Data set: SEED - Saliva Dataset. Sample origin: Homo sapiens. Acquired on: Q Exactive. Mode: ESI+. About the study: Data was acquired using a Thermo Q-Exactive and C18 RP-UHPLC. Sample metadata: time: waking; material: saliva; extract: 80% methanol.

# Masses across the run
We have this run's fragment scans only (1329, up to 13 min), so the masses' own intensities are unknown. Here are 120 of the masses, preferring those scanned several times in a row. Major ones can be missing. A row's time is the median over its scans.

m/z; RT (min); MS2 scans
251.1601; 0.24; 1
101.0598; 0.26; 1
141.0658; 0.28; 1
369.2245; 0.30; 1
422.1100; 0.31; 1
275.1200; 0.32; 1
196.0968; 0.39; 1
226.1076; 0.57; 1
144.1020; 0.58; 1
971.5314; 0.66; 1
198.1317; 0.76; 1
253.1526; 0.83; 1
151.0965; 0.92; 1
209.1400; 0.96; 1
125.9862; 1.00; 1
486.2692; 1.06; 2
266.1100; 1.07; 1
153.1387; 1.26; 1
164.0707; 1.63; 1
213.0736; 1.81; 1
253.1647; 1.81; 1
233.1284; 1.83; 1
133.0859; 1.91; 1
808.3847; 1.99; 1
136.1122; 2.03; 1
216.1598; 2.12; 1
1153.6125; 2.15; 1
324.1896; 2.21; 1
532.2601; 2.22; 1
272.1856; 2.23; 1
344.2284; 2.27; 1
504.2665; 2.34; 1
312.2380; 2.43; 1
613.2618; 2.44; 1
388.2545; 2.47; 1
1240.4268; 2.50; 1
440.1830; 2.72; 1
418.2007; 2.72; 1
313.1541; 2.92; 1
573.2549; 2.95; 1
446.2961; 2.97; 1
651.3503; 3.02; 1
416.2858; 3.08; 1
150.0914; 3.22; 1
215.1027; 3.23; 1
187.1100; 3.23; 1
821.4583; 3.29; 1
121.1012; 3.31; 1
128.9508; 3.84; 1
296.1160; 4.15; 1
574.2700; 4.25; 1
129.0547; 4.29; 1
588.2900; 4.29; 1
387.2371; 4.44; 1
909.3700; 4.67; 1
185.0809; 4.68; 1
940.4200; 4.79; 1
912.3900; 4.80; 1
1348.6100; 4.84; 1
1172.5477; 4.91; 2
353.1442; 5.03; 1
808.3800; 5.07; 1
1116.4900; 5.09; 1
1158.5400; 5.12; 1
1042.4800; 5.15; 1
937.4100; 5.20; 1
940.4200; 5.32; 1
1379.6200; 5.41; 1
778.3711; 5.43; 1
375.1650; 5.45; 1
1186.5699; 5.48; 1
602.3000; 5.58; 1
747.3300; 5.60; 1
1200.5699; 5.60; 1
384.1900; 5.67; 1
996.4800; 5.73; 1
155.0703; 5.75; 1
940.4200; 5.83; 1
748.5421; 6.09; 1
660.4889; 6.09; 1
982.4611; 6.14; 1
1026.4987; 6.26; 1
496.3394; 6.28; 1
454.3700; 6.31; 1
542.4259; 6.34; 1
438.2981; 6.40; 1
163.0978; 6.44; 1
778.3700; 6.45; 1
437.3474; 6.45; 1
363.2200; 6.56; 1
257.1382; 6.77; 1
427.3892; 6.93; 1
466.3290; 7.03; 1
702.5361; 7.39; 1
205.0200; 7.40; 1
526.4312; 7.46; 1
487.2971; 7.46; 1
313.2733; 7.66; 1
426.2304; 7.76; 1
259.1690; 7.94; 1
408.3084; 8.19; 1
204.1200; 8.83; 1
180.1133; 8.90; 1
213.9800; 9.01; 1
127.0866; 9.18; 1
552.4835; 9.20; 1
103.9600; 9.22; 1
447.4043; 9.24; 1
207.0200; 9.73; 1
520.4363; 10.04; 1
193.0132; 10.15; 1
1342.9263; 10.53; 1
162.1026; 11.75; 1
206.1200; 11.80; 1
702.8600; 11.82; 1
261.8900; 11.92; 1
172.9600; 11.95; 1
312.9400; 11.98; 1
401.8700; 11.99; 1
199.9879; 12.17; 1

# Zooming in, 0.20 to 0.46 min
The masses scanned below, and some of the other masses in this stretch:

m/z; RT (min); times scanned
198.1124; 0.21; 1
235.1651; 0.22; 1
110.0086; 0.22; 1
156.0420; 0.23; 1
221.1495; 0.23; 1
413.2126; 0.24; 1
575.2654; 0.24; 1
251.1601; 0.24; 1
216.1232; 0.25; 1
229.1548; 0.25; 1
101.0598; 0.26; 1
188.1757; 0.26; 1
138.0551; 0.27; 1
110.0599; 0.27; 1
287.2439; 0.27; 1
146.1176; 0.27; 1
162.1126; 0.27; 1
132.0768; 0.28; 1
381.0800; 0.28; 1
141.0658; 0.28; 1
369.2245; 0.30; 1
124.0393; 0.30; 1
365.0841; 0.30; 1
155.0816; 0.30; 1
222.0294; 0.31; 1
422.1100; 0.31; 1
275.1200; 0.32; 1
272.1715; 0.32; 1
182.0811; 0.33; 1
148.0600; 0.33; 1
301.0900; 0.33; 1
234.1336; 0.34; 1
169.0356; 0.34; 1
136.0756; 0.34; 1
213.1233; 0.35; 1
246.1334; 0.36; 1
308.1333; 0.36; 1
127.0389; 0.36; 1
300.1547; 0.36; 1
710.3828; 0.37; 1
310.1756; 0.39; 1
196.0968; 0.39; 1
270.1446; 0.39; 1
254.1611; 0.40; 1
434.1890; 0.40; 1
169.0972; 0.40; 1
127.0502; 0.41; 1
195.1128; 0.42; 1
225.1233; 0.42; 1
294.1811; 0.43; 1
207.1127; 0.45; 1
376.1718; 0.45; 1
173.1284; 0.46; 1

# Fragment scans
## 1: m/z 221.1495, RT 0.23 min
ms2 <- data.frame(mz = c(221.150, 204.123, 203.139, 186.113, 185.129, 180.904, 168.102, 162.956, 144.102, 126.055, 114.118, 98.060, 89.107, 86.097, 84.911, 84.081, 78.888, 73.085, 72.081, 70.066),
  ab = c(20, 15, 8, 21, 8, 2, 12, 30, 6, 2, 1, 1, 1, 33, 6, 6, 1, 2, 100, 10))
Likely formula C9H20N2O4 ([M+H]+, ion C9H21N2O4+). (p = 0.95). Likely class: Organooxygen compounds.
Candidates for C9H20N2O4 [M+H]+, with the chance of each:
NCCCCNCC(=O)C(O)C(O)CO (in silico), p=0.18
2-(4-aminobutylamino)oxane-3,4,5-triol, NCCCCNC1OCC(O)C(O)C1O, p=0.07
not listed, p=0.75
Peaks:
70.066: C4H8N+
72.081: C4H10N+
84.081: C5H10N+
86.097: C5H12N+
144.102: C7H14NO2+ (loss of C2H7NO2)
168.102: C9H14NO2+ (loss of 2 H2O + NH3)
185.129: C9H17N2O2+ (loss of 2 H2O)
186.113: C9H16NO3+ (loss of H2O + NH3)
203.139: C9H19N2O3+ (loss of H2O)
204.123: C9H18NO4+ (loss of NH3)
221.150: C9H21N2O4+ (precursor)

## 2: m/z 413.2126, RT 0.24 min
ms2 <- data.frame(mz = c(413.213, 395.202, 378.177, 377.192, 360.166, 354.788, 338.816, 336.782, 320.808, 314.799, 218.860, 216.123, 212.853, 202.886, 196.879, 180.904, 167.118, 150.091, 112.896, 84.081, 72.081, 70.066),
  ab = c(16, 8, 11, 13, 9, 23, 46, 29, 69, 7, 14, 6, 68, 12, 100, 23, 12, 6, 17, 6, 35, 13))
Ion formula C16H33N2O10+; adduct and structure open. A better scan would help confirm this. Much of the strong signal is not assigned to this ion.

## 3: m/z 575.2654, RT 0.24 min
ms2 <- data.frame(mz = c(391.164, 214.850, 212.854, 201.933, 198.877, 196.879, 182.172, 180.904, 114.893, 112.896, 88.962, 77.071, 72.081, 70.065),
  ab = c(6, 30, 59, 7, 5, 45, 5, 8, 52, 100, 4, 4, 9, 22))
Fragments with one fitting formula: 72.081 C4H10N+, 70.065 C4H8N+. Formula: undetermined. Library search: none.

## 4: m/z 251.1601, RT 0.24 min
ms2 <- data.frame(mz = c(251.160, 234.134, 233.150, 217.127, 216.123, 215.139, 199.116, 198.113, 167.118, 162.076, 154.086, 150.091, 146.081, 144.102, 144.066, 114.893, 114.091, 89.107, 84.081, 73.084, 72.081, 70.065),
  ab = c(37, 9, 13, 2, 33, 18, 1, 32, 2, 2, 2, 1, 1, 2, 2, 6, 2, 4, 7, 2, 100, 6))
Likely formula C10H22N2O5 ([M+H]+, ion C10H23N2O5+). (p = 1.00). Likely class: Organooxygen compounds.
Candidates for C10H22N2O5 [M+H]+, with the chance of each:
NCCCCNCC(=O)C(O)C(O)C(O)CO (in silico), p=0.05
NCCCCNC1C(O)OC(CO)C(O)C1O (in silico), p=0.04
NCCCCNCC1(O)OC(CO)C(O)C1O (in silico), p=0.04
NCCCCNC(C=O)C(O)C(O)C(O)CO (in silico), p=0.03
not listed, p=0.84
Peaks:
70.065: C4H8N+
72.081: C4H10N+
84.081: C5H10N+
89.107: C4H13N2+
198.113: C10H16NO3+ (loss of 2 H2O + NH3)
215.139: C10H19N2O3+ (loss of 2 H2O)
216.123: C10H18NO4+ (loss of H2O + NH3)
233.150: C10H21N2O4+ (loss of H2O)
234.134: C10H20NO5+ (loss of NH3)
251.160: C10H23N2O5+ (precursor)

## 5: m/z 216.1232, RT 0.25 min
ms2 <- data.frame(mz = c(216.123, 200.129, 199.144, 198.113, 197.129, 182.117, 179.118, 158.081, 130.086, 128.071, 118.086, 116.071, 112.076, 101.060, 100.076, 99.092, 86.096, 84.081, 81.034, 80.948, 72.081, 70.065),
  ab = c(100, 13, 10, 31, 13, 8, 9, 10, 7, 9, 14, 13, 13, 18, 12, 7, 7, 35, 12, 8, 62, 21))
Ion formula C10H18NO4+; adduct and structure open. (p = 1.00).
Peaks:
70.065: C4H8N+
72.081: C4H10N+
81.034: C5H5O+
84.081: C5H10N+
86.096: C5H12N+
100.076: C5H10NO+
101.060: C5H9O2+
112.076: C6H10NO+
116.071: C5H10NO2+
118.086: C5H12NO2+ (loss of C5H6O2)
128.071: C6H10NO2+ (loss of C4H8O2)
130.086: C6H12NO2+ (loss of C4H6O2)
158.081: C7H12NO3+ (loss of C3H6O)
198.113: C10H16NO3+ (loss of H2O)
216.123: C10H18NO4+ (precursor)

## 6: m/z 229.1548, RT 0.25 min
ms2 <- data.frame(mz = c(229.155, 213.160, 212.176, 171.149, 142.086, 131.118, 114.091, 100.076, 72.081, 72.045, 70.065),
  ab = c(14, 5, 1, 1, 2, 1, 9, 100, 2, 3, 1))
Ion formula C11H21N2O3+; adduct and structure open. (p = 0.97).
Candidates, with the chance of each:
Tmap, CC(C(=O)N1CCCC1C(=O)[O-])[N+](C)(C)C as [M]+, p=0.23
C[N+](C)(C)CCC(=O)N1CCCC1C(=O)O as [M]+ (in silico), p=0.03
not listed, p=0.74
Peaks:
100.076: C5H10NO+
114.091: C6H12NO+
229.155: C11H21N2O3+ (precursor)

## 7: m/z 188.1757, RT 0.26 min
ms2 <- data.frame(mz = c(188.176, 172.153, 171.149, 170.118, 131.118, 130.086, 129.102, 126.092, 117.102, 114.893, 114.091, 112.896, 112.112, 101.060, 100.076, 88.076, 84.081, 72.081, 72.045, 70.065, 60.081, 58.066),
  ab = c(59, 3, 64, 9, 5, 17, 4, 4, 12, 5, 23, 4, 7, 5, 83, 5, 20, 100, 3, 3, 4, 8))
C9H21N3O, seen as [M+H]+. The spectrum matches N1-Acetylspermidine, CC(=O)NCCCNCCCCN (MSI level 2). A positional isomer or stereoisomer could give the same spectrum.
Peaks:
58.066: C3H8N+
70.065: C4H8N+
72.045: C3H6NO+
72.081: C4H10N+ (piece *CCCCN)
84.081: C5H10N+
100.076: C5H10NO+ (piece *CCCNC(C)=O)
112.112: C7H14N+ (loss of C2H8N2O)
114.091: C6H12NO+ (loss of C3H10N2)
117.102: C5H13N2O+ (piece *NCCCNC(C)=O)
129.102: C6H13N2O+ (piece *CNCCCNC(C)=O)
131.118: C6H15N2O+ (piece *CNCCCNC(C)=O)
171.149: C9H19N2O+ (loss of NH3)
188.176: C9H22N3O+ (precursor)

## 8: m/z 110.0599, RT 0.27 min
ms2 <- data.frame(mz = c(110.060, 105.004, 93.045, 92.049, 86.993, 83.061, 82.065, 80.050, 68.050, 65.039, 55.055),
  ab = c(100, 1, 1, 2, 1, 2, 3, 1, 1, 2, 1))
Ion formula C6H8NO+; adduct and structure open. (p = 1.00).
Peaks:
55.055: C4H7+ (loss of C2HNO)
65.039: C5H5+ (loss of CH3NO)
68.050: C4H6N+ (loss of C2H2O)
80.050: C5H6N+ (loss of CH2O)
82.065: C5H8N+ (loss of CO)
92.049: C6H6N+ (loss of H2O)
110.060: C6H8NO+ (precursor)

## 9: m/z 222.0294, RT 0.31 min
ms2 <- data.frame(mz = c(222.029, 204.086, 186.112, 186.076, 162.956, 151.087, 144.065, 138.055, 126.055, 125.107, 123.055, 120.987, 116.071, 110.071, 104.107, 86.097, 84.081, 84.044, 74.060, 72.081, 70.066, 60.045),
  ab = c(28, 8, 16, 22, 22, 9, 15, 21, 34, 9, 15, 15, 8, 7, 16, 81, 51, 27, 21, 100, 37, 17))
Ion formula probably C5H14KNO4P+. Another ion of the same compound would help confirm this. (p = 0.67).
Peaks:
60.045: C2H6NO+
70.066: C4H8N+
72.081: C4H10N+
74.060: C3H8NO+
84.044: C4H6NO+
84.081: C5H10N+
86.097: C5H12N+
104.107: C5H14NO+
162.956: C2H5KO4P+ (loss of C3H9N)
222.029: C5H14KNO4P+ (precursor)

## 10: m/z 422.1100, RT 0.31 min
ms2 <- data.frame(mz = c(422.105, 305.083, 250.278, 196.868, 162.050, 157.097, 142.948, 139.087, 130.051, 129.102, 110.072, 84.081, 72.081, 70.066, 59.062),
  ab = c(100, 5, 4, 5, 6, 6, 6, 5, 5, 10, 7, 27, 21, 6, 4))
Fragments with one fitting formula: 157.097 C7H13N2O2+, 139.087 C7H11N2O+, 129.102 C6H13N2O+, 110.072 C5H8N3+, 84.081 C5H10N+, 72.081 C4H10N+, 70.066 C4H8N+. Formula: undetermined. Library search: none.

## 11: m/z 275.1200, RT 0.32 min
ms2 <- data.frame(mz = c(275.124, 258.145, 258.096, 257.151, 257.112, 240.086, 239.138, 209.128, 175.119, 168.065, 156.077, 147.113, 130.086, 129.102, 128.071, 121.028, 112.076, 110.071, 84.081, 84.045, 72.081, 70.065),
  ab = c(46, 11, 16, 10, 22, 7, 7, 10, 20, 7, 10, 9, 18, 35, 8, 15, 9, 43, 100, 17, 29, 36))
Fragments with one fitting formula: 147.113 C6H15N2O2+, 130.086 C6H12NO2+, 129.102 C6H13N2O+, 112.076 C6H10NO+, 84.081 C5H10N+, 84.045 C4H6NO+, 72.081 C4H10N+, 70.065 C4H8N+. Formula: undetermined. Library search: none.

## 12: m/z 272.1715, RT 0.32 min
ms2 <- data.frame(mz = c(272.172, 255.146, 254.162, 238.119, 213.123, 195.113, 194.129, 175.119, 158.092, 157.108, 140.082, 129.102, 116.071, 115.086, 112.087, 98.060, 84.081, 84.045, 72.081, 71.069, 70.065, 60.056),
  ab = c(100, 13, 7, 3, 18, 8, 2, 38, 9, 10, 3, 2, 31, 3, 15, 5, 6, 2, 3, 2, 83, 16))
Level 2: Prolylarginine | C11H21N5O3 | [M+H]+ | OC(=O)C(CCCNC(=N)N)NC(=O)C1CCCN1. Belongs to Organic acids and derivatives > Carboxylic acids and derivatives.
Peaks:
70.065: C4H8N+ pyrrolinium (proline/pyrrolidine immonium)
72.081: C4H10N+ (piece *C1CCCN1)
84.045: C4H6NO+
84.081: C5H10N+
98.060: C5H8NO+ (piece *C(=O)C1CCCN1)
112.087: C5H10N3+
115.086: C5H11N2O+ (piece *NC(=O)C1CCCN1)
116.071: C5H10NO2+
140.082: C6H10N3O+
157.108: C6H13N4O+
158.092: C6H12N3O2+ (piece *C(CCCNC(=N)N)C(=O)O)
175.119: C6H15N4O2+ (piece *NC(CCCNC(=N)N)C(=O)O)
194.129: C10H16N3O+ (loss of CH6N2O2)
195.113: C10H15N2O2+ (loss of CH7N3O)
213.123: C10H17N2O3+ (piece *CCCC(NC(=O)C1CCCN1)C(=O)O)
254.162: C11H20N5O2+ (loss of H2O)
255.146: C11H19N4O3+ (loss of NH3)
272.172: C11H22N5O3+ (precursor)

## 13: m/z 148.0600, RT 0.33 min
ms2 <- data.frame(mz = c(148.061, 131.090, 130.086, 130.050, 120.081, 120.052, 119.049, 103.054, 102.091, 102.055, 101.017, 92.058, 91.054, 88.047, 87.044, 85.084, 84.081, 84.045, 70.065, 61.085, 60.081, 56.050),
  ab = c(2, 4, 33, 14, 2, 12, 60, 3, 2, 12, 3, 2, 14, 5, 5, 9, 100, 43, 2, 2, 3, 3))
Ion formula C5H10NO4+; adduct and structure open. A better scan would help confirm this.

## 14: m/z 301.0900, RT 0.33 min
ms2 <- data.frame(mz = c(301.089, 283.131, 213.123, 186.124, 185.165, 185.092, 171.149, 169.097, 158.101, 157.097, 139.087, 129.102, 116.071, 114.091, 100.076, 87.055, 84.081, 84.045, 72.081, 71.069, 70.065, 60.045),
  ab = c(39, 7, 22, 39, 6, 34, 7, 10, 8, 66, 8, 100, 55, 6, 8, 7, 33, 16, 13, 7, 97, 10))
Fragments with one fitting formula: 169.097 C8H13N2O2+, 139.087 C7H11N2O+, 116.071 C5H10NO2+, 114.091 C6H12NO+, 100.076 C5H10NO+, 87.055 C3H7N2O+, 84.081 C5H10N+, 84.045 C4H6NO+, 72.081 C4H10N+, 70.065 C4H8N+, 60.045 C2H6NO+. Formula: undetermined. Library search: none.

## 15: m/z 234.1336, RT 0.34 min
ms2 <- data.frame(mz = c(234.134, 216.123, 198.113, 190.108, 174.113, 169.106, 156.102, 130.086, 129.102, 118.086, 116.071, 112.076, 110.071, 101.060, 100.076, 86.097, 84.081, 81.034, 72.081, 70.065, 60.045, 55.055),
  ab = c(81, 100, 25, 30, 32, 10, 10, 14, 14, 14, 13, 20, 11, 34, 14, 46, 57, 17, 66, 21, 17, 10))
Likely formula C10H19NO5 ([M+H]+, ion C10H20NO5+). (p = 0.94).
Peaks:
55.055: C4H7+
60.045: C2H6NO+
70.065: C4H8N+
72.081: C4H10N+
81.034: C5H5O+
84.081: C5H10N+
86.097: C5H12N+
100.076: C5H10NO+
101.060: C5H9O2+
112.076: C6H10NO+
116.071: C5H10NO2+
118.086: C5H12NO2+
130.086: C6H12NO2+
156.102: C8H14NO2+ (loss of C2H6O3)
174.113: C8H16NO3+ (loss of C2H4O2)
190.108: C8H16NO4+ (loss of C2H4O)
198.113: C10H16NO3+ (loss of 2 H2O)
216.123: C10H18NO4+ (loss of H2O)
234.134: C10H20NO5+ (precursor)

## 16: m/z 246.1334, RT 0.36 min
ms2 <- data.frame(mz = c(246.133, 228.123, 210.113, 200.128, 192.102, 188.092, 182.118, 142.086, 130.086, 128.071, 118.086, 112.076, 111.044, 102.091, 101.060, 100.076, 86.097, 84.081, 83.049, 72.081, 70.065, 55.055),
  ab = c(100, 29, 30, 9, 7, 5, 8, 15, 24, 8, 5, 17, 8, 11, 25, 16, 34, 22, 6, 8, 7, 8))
Ion formula C11H20NO5+; adduct and structure open. (p = 0.99).
Peaks:
55.055: C4H7+
70.065: C4H8N+
72.081: C4H10N+
83.049: C5H7O+
84.081: C5H10N+
86.097: C5H12N+
100.076: C5H10NO+
101.060: C5H9O2+
102.091: C5H12NO+
111.044: C6H7O2+
112.076: C6H10NO+
118.086: C5H12NO2+
128.071: C6H10NO2+
130.086: C6H12NO2+
142.086: C7H12NO2+
182.118: C10H16NO2+ (loss of CH2O2 + H2O)
188.092: C8H14NO4+ (loss of C3H6O)
192.102: C11H14NO2+ (loss of 3 H2O)
200.128: C10H18NO3+ (loss of CH2O2)
210.113: C11H16NO3+ (loss of 2 H2O)
228.123: C11H18NO4+ (loss of H2O)
246.133: C11H20NO5+ (precursor)

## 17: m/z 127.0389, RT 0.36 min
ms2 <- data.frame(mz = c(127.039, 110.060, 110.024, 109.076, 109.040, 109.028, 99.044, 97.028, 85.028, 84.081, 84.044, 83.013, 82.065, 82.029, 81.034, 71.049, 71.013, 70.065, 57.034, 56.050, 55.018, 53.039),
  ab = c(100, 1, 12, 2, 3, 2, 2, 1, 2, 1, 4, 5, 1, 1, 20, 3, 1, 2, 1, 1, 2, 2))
Ion formula C6H7O3+; adduct and structure open. (p = 1.00). Likely class: Pyrans.
Peaks:
53.039: C4H5+ (loss of C2H2O3)
55.018: C3H3O+ (loss of C3H4O2)
57.034: C3H5O+ (loss of C3H2O2)
71.013: C3H3O2+ (loss of C3H4O)
71.049: C4H7O+ (loss of C2O2)
81.034: C5H5O+ (loss of CH2O2)
83.013: C4H3O2+ (loss of C2H4O)
85.028: C4H5O2+ (loss of C2H2O)
97.028: C5H5O2+ (loss of CH2O)
99.044: C5H7O2+ (loss of CO)
109.028: C6H5O2+ (loss of H2O)
127.039: C6H7O3+ (precursor)

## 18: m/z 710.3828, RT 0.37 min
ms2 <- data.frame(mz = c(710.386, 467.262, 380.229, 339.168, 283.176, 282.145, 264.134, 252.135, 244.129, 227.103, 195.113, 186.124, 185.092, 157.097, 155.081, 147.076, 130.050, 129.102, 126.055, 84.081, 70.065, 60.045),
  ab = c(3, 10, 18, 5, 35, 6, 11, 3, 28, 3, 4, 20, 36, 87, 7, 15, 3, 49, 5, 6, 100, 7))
Likely formula C31H51N9O10 ([M+H]+, ion C31H52N9O10+). (p = 0.98). Likely class: Polypeptides.
Candidates for C31H51N9O10 [M+H]+, with the chance of each:
NCCCCC(NC(=O)CNC(=O)C1CCCN1C(=O)C1CCCN1C(=O)C(N)CO)C(=O)N1CCCC1C(=O)NC(CCC(N)=O)C(=O)O (in silico), p=0.13
not listed, p=0.87
Peaks:
60.045: C2H6NO+
70.065: C4H8N+
84.081: C5H10N+
126.055: C6H8NO2+
129.102: C6H13N2O+
147.076: C5H11N2O3+
155.081: C7H11N2O2+
157.097: C7H13N2O2+
185.092: C8H13N2O3+
186.124: C8H16N3O2+
244.129: C10H18N3O4+
264.134: C13H18N3O3+
282.145: C13H20N3O4+
339.168: C16H19N8O+
710.386: C31H52N9O10+ (precursor)

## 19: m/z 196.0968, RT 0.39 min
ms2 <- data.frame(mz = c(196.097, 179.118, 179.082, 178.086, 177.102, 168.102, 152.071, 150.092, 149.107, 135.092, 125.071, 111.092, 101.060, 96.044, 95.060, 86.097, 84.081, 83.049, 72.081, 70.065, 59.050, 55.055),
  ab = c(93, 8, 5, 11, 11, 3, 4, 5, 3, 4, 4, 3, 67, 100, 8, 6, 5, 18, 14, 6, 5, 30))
Ion formula C10H14NO3+; adduct and structure open. (p = 0.99).
Peaks:
55.055: C4H7+
59.050: C3H7O+
70.065: C4H8N+
72.081: C4H10N+
83.049: C5H7O+
84.081: C5H10N+
96.044: C5H6NO+
101.060: C5H9O2+ (loss of C5H5NO)
150.092: C9H12NO+ (loss of CH2O2)
152.071: C8H10NO2+ (loss of C2H4O)
178.086: C10H12NO2+ (loss of H2O)
196.097: C10H14NO3+ (precursor)

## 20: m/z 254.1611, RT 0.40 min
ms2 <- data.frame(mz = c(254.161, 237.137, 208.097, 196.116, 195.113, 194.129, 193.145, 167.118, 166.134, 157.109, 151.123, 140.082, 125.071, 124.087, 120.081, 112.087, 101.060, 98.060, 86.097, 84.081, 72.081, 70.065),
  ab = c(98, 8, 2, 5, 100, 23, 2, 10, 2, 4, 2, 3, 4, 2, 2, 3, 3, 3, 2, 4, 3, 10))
Comes out with scan 12, and the two masses fit one molecule, C11H21N5O3, as [M+H]+ there and [M+H-H2O]+ here. That would make the ion C11H20N5O2+.
Peaks:
70.065: C4H8N+
84.081: C5H10N+
125.071: C6H9N2O+
167.118: C9H15N2O+ (loss of C2H5N3O)
194.129: C10H16N3O+ (loss of CH4N2O)
195.113: C10H15N2O2+ (loss of CH5N3)
254.161: C11H20N5O2+ (precursor)

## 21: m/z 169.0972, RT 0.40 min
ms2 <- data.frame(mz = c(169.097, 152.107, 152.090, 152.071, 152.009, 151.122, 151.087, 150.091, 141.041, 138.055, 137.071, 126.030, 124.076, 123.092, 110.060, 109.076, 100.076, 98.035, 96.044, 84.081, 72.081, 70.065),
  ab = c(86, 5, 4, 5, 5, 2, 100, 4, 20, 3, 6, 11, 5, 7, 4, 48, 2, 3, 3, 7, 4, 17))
Ion formula C8H13N2O2+; adduct and structure open. (p = 1.00).
Peaks:
70.065: C4H8N+ (loss of C4H5NO2)
84.081: C5H10N+ (loss of C3H3NO2)
109.076: C6H9N2+ (loss of C2H4O2)
123.092: C7H11N2+ (loss of CH2O2)
124.076: C7H10NO+ (loss of CH3NO)
137.071: C7H9N2O+ (loss of CH4O)
151.087: C8H11N2O+ (loss of H2O)
152.071: C8H10NO2+ (loss of NH3)
169.097: C8H13N2O2+ (precursor)

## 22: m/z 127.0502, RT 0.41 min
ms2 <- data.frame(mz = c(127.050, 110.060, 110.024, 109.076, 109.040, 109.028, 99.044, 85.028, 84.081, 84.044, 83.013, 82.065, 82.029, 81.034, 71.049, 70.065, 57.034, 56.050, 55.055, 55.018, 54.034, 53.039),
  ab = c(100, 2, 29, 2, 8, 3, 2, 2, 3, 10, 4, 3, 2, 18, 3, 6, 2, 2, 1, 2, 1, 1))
Likely formula C5H6N2O2 ([M+H]+, ion C5H7N2O2+). (p = 0.95).
Candidates for C5H6N2O2 [M+H]+, with the chance of each:
6-methyl-1H-pyrimidine-2,4-dione, Cc1cc(=O)[nH]c(=O)[nH]1, p=0.11
Thymine, Cc1cnc(O)nc1O, p=0.08
not listed, p=0.81
Peaks:
55.018: C3H3O+ (loss of C2H4N2O)
55.055: C4H7+ (loss of CN2O2)
56.050: C3H6N+ (loss of C2HNO2)
57.034: C3H5O+ (loss of C2H2N2O)
71.049: C4H7O+ (loss of CN2O)
82.029: C4H4NO+ (loss of CH3NO)
83.013: C4H3O2+ (loss of CH4N2)
84.044: C4H6NO+ (loss of HNCO)
85.028: C4H5O2+ (loss of CH2N2)
109.040: C5H5N2O+ (loss of H2O)
110.024: C5H4NO2+ (loss of NH3)
127.050: C5H7N2O2+ (precursor)

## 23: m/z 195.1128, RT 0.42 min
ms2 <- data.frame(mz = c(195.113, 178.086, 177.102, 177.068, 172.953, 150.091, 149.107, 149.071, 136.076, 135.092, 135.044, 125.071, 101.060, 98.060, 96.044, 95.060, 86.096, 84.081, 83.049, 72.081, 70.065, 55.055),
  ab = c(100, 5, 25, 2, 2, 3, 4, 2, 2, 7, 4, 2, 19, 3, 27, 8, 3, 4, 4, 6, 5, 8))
Ion formula C10H15N2O2+; adduct and structure open. (p = 0.99).
Peaks:
55.055: C4H7+
70.065: C4H8N+
72.081: C4H10N+
83.049: C5H7O+
84.081: C5H10N+
86.096: C5H12N+
95.060: C5H7N2+
96.044: C5H6NO+ (loss of C5H9NO)
98.060: C5H8NO+ (loss of C5H7NO)
101.060: C5H9O2+ (loss of C5H6N2)
125.071: C6H9N2O+ (loss of C4H6O)
135.044: C8H7O2+ (loss of C2H8N2)
135.092: C8H11N2+ (loss of C2H4O2)
136.076: C8H10NO+ (loss of C2H5NO)
149.071: C8H9N2O+ (loss of C2H6O)
149.107: C9H13N2+ (loss of CH2O2)
150.091: C9H12NO+ (loss of CH3NO)
177.102: C10H13N2O+ (loss of H2O)
178.086: C10H12NO2+ (loss of NH3)
195.113: C10H15N2O2+ (precursor)

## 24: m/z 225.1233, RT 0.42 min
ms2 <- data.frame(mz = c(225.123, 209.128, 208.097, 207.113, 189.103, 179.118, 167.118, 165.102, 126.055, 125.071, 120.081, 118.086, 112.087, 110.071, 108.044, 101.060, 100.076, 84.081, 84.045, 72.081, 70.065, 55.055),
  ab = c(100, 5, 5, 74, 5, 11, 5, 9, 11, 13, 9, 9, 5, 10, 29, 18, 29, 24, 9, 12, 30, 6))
Likely formula C11H16N2O3 ([M+H]+, ion C11H17N2O3+). (p = 0.83).
Peaks:
55.055: C4H7+
70.065: C4H8N+
72.081: C4H10N+
84.045: C4H6NO+
84.081: C5H10N+
100.076: C5H10NO+
101.060: C5H9O2+
108.044: C6H6NO+
118.086: C5H12NO2+
120.081: C8H10N+
125.071: C6H9N2O+
126.055: C6H8NO2+ (loss of C5H9NO)
165.102: C9H13N2O+ (loss of C2H4O2)
167.118: C9H15N2O+ (loss of C2H2O2)
179.118: C10H15N2O+ (loss of CH2O2)
189.103: C11H13N2O+ (loss of 2 H2O)
207.113: C11H15N2O2+ (loss of H2O)
208.097: C11H14NO3+ (loss of NH3)
225.123: C11H17N2O3+ (precursor)

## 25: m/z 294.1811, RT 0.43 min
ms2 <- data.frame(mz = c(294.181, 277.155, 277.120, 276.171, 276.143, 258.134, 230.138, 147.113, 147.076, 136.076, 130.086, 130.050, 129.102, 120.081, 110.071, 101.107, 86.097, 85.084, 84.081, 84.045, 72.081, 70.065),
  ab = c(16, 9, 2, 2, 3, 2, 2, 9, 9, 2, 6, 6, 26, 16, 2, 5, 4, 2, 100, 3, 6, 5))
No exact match. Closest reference: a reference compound, NCCCCC(NC(=O)Cc1ccccc1)C(=O)O ([M+H]+ 265.1547), shifted by +29.0265 (+CH3N). Formula C15H23N3O3, [M+H]+. Treat the relationship as a lead only.
Peaks:
84.081: C5H10N+
101.107: C5H13N2+
120.081: C8H10N+
129.102: C6H13N2O+
130.086: C6H12NO2+
136.076: C8H10NO+
147.113: C6H15N2O2+
276.171: C15H22N3O2+ (loss of H2O)
277.155: C15H21N2O3+ (loss of NH3)
294.181: C15H24N3O3+ (precursor)

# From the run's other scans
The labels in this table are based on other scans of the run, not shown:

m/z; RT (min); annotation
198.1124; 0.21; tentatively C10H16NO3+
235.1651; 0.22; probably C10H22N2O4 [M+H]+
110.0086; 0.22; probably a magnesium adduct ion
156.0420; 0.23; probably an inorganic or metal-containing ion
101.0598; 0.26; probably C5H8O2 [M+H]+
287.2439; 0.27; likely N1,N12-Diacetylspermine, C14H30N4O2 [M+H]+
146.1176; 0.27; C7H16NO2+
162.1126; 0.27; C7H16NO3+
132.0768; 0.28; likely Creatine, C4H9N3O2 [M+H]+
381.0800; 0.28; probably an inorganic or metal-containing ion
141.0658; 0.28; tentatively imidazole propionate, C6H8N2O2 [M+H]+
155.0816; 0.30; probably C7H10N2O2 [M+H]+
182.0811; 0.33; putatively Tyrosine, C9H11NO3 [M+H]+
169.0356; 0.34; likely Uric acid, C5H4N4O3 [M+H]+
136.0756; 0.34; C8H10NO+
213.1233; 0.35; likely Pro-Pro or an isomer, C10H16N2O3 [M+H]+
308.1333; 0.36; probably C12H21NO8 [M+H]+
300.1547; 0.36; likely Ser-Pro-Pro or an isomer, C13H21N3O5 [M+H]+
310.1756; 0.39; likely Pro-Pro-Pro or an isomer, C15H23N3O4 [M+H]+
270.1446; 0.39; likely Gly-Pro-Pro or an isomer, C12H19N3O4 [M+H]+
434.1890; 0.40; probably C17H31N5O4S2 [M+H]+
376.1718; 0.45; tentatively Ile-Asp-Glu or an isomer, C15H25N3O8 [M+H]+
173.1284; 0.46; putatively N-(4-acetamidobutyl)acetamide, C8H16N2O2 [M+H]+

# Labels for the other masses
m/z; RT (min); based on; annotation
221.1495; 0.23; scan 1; probably C9H20N2O4 [M+H]+
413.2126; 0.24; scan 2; probably C16H33N2O10+ (the spectrum may be mixed)
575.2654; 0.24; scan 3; unassigned
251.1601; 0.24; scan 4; probably C10H22N2O5 [M+H]+
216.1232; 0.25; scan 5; C10H18NO4+
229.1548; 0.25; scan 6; C11H21N2O3+
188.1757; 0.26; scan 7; putatively N1-Acetylspermidine, C9H21N3O [M+H]+
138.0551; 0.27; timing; probably [M+H-NH3]+ of the molecule that gives 155.0816 (C7H10N2O2)
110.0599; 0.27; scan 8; C6H8NO+
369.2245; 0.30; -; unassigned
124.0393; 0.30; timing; probably [M+H-NH3]+ of the molecule that gives 141.0658 (tentatively imidazole propionate)
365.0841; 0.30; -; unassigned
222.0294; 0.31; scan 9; tentatively C5H14KNO4P+
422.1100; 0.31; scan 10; unassigned
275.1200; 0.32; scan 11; unassigned
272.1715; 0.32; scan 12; putatively Prolylarginine, C11H21N5O3 [M+H]+
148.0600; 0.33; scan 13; probably C5H10NO4+
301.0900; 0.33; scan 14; unassigned
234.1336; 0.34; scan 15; probably C10H19NO5 [M+H]+
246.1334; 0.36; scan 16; C11H20NO5+
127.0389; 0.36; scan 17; C6H7O3+
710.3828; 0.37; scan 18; probably C31H51N9O10 [M+H]+
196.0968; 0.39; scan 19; C10H14NO3+
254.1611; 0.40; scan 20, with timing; probably [M+H-H2O]+ of the molecule that gives 272.1715 (putatively Prolylarginine)
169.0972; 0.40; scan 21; C8H13N2O2+
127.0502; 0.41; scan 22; probably C5H6N2O2 [M+H]+
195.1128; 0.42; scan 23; C10H15N2O2+
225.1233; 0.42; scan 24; probably C11H16N2O3 [M+H]+
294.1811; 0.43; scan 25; probably C15H23N3O3 [M+H]+
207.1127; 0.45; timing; probably [M+H-H2O]+ of the molecule that gives 225.1233 (C11H16N2O3)

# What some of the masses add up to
- At 0.28 min, 2 masses probably come from one molecule, tentatively imidazole propionate (C6H8N2O2): 141.0658 [M+H]+ and 124.0393 [M+H-NH3]+.
- At 0.30 min, 2 masses probably come from one molecule, C7H10N2O2: 155.0816 [M+H]+ and 138.0551 [M+H-NH3]+.
- At 0.32 min, 2 masses probably come from one molecule, putatively Prolylarginine (C11H21N5O3): 272.1715 [M+H]+ and 254.1611 [M+H-H2O]+.
- At 0.42 min, 2 masses probably come from one molecule, C11H16N2O3: 225.1233 [M+H]+ and 207.1127 [M+H-H2O]+.